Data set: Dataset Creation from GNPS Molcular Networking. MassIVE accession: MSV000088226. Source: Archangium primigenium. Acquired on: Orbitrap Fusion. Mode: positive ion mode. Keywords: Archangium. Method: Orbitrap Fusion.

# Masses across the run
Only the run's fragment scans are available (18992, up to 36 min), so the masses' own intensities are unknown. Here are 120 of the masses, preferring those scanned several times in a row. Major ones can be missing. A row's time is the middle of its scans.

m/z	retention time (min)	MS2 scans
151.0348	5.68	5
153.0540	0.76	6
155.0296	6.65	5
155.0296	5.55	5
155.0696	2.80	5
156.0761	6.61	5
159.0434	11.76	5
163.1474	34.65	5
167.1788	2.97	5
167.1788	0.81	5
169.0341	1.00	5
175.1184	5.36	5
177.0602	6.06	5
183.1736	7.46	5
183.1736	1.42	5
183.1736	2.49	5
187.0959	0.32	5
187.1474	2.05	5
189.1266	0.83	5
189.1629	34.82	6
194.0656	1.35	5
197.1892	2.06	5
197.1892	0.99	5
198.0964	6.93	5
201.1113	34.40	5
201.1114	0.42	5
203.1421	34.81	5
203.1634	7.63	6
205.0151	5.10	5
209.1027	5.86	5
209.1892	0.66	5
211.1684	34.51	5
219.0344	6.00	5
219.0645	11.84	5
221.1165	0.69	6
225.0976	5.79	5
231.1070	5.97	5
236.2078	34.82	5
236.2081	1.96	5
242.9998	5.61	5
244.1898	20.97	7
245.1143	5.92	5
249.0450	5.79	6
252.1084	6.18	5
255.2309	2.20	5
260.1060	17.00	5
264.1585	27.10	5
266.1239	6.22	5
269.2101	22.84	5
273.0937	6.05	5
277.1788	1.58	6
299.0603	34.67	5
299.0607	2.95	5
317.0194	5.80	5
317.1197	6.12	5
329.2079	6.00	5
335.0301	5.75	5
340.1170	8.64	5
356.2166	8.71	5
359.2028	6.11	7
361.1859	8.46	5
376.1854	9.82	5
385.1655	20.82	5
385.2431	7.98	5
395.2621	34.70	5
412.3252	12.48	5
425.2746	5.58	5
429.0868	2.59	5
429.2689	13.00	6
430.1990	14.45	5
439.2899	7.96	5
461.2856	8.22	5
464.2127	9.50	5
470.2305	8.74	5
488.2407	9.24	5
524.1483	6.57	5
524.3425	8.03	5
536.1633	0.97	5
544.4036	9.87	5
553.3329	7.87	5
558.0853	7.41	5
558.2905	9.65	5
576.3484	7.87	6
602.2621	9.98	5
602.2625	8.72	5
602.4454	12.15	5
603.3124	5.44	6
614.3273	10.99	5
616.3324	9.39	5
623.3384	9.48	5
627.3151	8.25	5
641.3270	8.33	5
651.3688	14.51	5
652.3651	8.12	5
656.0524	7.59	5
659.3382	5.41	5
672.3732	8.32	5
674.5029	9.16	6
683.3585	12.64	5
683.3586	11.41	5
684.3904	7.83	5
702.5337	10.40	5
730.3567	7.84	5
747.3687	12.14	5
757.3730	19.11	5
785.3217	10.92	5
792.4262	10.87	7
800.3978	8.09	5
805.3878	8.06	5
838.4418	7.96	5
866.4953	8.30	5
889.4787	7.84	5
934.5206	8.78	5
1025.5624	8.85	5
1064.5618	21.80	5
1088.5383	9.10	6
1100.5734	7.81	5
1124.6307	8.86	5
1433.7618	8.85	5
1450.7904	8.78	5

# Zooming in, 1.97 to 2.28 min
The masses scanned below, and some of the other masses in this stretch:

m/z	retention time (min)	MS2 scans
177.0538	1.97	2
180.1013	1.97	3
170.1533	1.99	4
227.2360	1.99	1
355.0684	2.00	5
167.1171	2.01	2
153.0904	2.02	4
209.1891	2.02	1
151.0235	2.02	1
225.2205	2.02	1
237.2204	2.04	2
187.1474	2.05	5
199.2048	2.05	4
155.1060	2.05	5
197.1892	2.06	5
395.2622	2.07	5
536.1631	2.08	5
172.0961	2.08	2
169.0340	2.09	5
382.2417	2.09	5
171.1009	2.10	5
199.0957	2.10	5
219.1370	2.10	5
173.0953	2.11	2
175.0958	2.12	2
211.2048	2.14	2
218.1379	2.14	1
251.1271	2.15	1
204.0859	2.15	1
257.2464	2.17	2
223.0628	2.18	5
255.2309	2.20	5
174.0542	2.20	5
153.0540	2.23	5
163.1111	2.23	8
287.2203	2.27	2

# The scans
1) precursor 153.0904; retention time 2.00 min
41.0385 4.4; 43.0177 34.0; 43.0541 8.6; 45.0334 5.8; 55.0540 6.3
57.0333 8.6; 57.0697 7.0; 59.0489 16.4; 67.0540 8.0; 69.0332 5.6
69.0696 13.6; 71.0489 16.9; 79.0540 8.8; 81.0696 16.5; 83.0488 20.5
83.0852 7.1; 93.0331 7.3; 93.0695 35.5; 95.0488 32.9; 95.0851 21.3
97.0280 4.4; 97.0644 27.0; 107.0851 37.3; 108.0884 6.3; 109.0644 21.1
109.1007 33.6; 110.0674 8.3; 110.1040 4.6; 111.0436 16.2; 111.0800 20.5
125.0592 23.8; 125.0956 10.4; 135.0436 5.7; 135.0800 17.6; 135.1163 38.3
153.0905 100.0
Fragment formulas: 107.0851 C8H11+, 93.0695 C7H9+, 43.0177 C2H3O+. Composition C9H13O2+; not identified further. Estimated probability 1.00.

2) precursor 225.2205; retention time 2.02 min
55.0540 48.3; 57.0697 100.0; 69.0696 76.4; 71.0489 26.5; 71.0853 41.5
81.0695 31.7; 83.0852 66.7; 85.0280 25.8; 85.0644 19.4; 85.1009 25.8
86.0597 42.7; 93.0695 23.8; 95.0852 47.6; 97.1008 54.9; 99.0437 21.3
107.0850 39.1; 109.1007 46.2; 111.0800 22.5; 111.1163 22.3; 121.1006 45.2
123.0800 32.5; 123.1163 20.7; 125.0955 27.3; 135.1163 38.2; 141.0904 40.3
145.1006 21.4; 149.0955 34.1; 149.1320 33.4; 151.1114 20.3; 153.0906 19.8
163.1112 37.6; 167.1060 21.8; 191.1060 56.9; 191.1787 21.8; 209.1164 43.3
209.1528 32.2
Composition C15H29O+; not identified further. Estimated probability 0.97.
Chance of each structure for C15H28O [M+H]+: Pentadec-8-en-2-one, CCCCCCC=CCCCCCC(C)=O: 0.04; pentadec-10-en-2-one, CCCCC=CCCCCCCCC(C)=O: 0.04; pentadec-12-en-2-one, CCC=CCCCCCCCCCC(C)=O: 0.04; none of these: 0.88

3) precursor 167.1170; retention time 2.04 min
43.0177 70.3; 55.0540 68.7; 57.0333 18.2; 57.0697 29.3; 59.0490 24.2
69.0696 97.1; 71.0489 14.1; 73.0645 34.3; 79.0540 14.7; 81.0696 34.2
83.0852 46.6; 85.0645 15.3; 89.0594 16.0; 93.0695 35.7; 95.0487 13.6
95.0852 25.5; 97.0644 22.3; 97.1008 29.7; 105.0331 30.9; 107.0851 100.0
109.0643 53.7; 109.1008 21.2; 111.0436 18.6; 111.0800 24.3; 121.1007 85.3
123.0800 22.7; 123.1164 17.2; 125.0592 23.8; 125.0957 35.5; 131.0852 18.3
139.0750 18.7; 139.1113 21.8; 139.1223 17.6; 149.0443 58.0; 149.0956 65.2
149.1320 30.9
Ion C9H15N2O+, likely [M+H]+ of C9H14N2O; structure open. Estimated probability 0.78.

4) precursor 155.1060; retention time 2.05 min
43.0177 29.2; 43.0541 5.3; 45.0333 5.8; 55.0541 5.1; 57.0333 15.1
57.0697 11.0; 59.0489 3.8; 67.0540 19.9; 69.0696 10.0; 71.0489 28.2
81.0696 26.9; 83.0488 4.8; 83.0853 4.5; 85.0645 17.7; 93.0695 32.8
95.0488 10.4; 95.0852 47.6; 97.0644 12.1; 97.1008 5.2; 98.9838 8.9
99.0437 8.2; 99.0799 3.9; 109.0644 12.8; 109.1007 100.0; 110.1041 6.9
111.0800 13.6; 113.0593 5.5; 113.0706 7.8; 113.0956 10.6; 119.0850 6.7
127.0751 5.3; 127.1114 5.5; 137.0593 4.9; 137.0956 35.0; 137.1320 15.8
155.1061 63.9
Composition C9H15O2+; not identified further. Estimated probability 1.00.

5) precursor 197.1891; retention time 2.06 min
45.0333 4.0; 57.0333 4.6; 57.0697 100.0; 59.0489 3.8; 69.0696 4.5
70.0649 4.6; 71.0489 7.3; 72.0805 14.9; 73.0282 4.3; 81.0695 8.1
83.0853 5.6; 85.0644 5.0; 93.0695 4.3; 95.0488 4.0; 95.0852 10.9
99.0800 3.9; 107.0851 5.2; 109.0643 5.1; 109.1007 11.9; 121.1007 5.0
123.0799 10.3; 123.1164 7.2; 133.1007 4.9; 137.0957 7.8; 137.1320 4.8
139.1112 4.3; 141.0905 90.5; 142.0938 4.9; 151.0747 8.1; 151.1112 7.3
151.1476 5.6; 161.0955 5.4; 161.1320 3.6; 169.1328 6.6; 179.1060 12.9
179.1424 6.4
Assigned ions: 109.1007 C8H13+, 95.0852 C7H11+, 57.0697 C4H9+. Composition C13H25O+; not identified further.

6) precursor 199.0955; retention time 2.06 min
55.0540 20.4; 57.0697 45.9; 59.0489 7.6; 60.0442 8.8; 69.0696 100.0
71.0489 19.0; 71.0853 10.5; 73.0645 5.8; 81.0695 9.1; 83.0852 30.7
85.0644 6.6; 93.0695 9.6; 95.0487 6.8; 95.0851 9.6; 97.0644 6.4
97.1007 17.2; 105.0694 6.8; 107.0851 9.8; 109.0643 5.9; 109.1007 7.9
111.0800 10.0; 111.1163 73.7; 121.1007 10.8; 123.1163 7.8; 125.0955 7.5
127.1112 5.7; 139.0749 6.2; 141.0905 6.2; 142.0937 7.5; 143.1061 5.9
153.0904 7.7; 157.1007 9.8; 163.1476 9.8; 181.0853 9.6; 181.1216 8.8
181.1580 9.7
Ion C10H15O4+, likely [M+H]+ of C10H14O4; structure open. Estimated probability 0.99.

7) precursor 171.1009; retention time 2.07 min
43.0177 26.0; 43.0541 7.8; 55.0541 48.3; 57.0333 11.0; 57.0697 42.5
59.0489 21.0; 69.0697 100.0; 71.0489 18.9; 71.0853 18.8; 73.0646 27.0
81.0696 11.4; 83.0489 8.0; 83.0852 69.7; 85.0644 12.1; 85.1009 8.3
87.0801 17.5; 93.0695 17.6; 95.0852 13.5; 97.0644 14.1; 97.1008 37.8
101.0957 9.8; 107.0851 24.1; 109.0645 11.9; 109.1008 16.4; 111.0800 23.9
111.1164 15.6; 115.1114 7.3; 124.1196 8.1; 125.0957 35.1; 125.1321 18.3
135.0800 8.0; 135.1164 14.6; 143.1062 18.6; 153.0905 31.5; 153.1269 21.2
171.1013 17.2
Ion C9H15O3+, likely [M+H]+ of C9H14O3; structure open. Estimated probability 0.96.

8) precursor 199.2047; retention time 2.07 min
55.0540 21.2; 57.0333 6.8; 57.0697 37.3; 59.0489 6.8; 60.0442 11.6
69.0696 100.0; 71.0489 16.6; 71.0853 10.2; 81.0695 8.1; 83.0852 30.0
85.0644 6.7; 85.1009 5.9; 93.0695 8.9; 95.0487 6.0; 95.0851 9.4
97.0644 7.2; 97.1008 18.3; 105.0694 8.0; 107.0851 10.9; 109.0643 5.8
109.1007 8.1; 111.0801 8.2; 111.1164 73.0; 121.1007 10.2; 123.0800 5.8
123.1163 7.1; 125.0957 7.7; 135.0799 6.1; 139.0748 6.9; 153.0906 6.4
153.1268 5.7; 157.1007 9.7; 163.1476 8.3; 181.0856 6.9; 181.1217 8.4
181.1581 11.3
Ion C13H27O+, likely [M+H]+ of C13H26O; structure open. Estimated probability 0.94.

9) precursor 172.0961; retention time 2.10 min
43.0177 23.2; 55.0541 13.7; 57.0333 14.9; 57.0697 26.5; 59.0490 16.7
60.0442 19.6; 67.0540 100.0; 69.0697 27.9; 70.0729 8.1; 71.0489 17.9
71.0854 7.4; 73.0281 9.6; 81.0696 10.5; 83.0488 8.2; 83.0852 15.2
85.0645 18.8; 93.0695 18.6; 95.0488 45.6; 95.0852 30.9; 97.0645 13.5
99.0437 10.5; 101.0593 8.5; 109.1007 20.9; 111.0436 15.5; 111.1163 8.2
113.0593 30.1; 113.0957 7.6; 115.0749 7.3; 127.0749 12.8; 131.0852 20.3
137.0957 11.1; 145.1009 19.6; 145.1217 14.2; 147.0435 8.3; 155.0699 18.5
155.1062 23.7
Ion C8H14NO3+, likely [M+NH4]+ of C8H10O3; structure open. Estimated probability 0.89.

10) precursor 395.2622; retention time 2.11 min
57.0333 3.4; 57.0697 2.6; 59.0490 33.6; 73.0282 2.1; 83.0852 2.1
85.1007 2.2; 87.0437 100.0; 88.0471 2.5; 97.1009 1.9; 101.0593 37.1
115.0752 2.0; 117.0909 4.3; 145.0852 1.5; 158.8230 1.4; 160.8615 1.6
Ion C19H39O8+, likely [M+H]+ of C19H38O8; structure open. Estimated probability 0.75.

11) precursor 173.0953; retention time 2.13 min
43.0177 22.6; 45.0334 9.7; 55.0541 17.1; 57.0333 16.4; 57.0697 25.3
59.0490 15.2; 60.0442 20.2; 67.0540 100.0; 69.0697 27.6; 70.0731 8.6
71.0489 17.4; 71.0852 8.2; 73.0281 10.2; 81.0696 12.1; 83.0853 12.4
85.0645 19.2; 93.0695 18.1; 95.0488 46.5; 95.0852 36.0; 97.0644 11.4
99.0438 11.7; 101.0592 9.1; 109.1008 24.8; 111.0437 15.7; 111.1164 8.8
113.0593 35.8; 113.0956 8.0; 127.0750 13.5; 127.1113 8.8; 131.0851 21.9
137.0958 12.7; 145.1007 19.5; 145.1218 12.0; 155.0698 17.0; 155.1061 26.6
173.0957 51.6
Composition C12H13O+; not identified further. Estimated probability 0.97.

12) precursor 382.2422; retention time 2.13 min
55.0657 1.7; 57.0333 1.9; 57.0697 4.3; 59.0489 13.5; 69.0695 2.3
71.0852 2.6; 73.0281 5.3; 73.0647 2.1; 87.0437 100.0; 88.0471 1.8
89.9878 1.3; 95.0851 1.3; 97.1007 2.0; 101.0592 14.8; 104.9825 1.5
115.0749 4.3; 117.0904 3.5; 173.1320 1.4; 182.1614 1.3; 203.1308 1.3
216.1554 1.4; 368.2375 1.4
Composition C17H36NO8+; not identified further. Estimated probability 0.97.

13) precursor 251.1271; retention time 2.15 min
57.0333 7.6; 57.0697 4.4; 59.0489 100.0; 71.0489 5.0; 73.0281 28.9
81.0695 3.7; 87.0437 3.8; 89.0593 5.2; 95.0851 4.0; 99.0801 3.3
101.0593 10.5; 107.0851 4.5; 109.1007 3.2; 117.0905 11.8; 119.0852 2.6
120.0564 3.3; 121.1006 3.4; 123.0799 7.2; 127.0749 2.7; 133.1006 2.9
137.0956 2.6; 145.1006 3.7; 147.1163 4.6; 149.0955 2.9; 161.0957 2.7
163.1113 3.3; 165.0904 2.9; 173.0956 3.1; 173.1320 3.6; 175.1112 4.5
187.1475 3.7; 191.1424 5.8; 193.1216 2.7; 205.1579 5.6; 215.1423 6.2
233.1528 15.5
Best ion formula, uncertain: C14H19O4+. Estimated probability 0.82.

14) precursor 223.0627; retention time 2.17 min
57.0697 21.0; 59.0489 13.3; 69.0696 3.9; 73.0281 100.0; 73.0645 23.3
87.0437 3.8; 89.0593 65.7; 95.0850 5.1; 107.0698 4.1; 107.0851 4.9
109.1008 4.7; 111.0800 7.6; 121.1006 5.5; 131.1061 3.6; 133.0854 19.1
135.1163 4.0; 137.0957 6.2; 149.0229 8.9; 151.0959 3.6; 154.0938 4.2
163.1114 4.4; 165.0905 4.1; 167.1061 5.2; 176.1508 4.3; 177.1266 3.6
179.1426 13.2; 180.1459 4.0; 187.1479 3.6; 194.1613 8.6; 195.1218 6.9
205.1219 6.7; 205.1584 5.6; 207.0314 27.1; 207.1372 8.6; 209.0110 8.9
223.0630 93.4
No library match. No confident formula. Small ions: 133.0854 C6H13O3+, 89.0593 C4H9O2+, 73.0645 C4H9O+, 73.0281 C3H5O2+, 57.0697 C4H9+. Possible markers: 133.0854 (polyethylene glycol unit), 89.0593 (polyethylene glycol unit).

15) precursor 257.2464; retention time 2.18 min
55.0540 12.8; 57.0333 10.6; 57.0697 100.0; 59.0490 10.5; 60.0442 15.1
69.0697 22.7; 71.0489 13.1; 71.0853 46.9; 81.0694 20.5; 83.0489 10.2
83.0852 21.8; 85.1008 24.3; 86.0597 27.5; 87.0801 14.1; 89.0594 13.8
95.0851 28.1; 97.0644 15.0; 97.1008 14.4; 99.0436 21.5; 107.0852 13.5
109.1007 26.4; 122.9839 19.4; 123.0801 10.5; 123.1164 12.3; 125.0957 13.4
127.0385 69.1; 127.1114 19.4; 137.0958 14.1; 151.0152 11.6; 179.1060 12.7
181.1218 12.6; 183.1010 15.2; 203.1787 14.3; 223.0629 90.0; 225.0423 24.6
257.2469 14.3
Fragment formulas: 109.1007 C8H13+, 95.0851 C7H11+, 71.0853 C5H11+, 57.0697 C4H9+. Ion C16H33O2+, likely [M+H]+ of C16H32O2; structure open. Estimated probability 0.94.

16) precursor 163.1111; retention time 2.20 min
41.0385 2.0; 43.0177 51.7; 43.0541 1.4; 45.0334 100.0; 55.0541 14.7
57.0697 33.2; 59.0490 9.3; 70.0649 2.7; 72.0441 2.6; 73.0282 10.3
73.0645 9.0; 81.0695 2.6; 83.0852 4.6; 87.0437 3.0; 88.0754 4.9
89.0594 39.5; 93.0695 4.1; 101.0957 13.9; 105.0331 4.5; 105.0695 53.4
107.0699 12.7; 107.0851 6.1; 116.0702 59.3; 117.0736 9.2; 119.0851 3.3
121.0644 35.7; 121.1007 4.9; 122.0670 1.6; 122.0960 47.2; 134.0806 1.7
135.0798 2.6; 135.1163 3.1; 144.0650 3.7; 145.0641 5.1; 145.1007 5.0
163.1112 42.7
Assigned ions: 121.0644 C8H9O+, 105.0695 C8H9+, 45.0334 C2H5O+, 43.0177 C2H3O+. Composition C11H15O+; not identified further. Estimated probability 0.99.

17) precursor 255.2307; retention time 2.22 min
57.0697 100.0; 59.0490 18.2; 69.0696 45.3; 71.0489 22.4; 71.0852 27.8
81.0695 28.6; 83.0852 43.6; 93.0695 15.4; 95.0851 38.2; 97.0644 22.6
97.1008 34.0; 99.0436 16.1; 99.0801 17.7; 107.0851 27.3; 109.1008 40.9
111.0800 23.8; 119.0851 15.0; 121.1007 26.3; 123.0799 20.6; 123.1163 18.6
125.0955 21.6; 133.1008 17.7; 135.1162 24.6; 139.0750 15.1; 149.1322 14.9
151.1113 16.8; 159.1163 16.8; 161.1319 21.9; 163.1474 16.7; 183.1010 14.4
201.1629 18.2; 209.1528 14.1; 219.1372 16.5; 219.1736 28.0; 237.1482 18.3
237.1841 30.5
Assigned ions: 109.1008 C8H13+, 97.1008 C7H13+, 95.0851 C7H11+, 83.0852 C6H11+, 69.0696 C5H9+, 57.0697 C4H9+. Ion C16H31O2+, likely [M+H]+ of C16H30O2; structure open. Estimated probability 0.91.

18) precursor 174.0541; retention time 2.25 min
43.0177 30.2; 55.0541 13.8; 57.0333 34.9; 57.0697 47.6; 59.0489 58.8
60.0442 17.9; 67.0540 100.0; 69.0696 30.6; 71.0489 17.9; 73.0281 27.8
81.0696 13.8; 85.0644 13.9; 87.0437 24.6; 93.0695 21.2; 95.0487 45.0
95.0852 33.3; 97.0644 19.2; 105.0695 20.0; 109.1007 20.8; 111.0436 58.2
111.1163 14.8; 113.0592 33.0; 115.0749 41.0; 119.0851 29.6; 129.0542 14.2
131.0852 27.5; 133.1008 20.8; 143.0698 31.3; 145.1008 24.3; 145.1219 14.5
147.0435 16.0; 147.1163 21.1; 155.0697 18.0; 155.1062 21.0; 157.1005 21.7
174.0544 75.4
Fragment formulas: 147.0435 C9H7O2+, 43.0177 C2H3O+. Best ion formula, uncertain: C10H8NO2+.

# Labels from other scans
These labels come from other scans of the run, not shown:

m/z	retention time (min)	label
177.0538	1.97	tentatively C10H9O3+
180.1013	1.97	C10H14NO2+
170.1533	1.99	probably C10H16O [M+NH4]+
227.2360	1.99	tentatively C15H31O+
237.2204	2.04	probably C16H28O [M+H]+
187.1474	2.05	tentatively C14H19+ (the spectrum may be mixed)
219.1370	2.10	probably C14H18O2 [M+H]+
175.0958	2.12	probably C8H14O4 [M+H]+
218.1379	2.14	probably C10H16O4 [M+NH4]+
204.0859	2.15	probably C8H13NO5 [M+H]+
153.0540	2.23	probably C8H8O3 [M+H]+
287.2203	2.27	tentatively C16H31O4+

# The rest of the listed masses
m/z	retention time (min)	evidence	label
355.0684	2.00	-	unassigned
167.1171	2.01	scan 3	probably C9H14N2O [M+H]+
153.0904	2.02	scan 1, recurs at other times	C9H13O2+ (perhaps background, or a peak's tail)
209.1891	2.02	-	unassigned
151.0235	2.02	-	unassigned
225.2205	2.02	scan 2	C15H29O+
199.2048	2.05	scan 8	probably C13H26O [M+H]+
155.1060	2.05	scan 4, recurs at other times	C9H15O2+ (perhaps background, or a peak's tail)
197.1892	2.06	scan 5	probably C13H25O+
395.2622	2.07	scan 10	probably C19H38O8 [M+H]+
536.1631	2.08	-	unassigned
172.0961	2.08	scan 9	probably C8H10O3 [M+NH4]+
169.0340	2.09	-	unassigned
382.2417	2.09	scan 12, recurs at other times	C17H36NO8+ (perhaps background, or a peak's tail)
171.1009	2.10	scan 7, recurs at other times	probably C9H14O3 [M+H]+ (perhaps background, or a peak's tail)
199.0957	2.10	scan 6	probably C10H14O4 [M+H]+
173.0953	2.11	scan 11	C12H13O+
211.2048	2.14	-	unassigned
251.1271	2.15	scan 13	tentatively C14H19O4+
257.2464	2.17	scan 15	probably C16H32O2 [M+H]+
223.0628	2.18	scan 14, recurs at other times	unassigned (perhaps background, or a peak's tail)
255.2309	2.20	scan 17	probably C16H30O2 [M+H]+
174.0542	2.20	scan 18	tentatively C10H8NO2+
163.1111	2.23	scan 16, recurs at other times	C11H15O+ (perhaps background, or a peak's tail)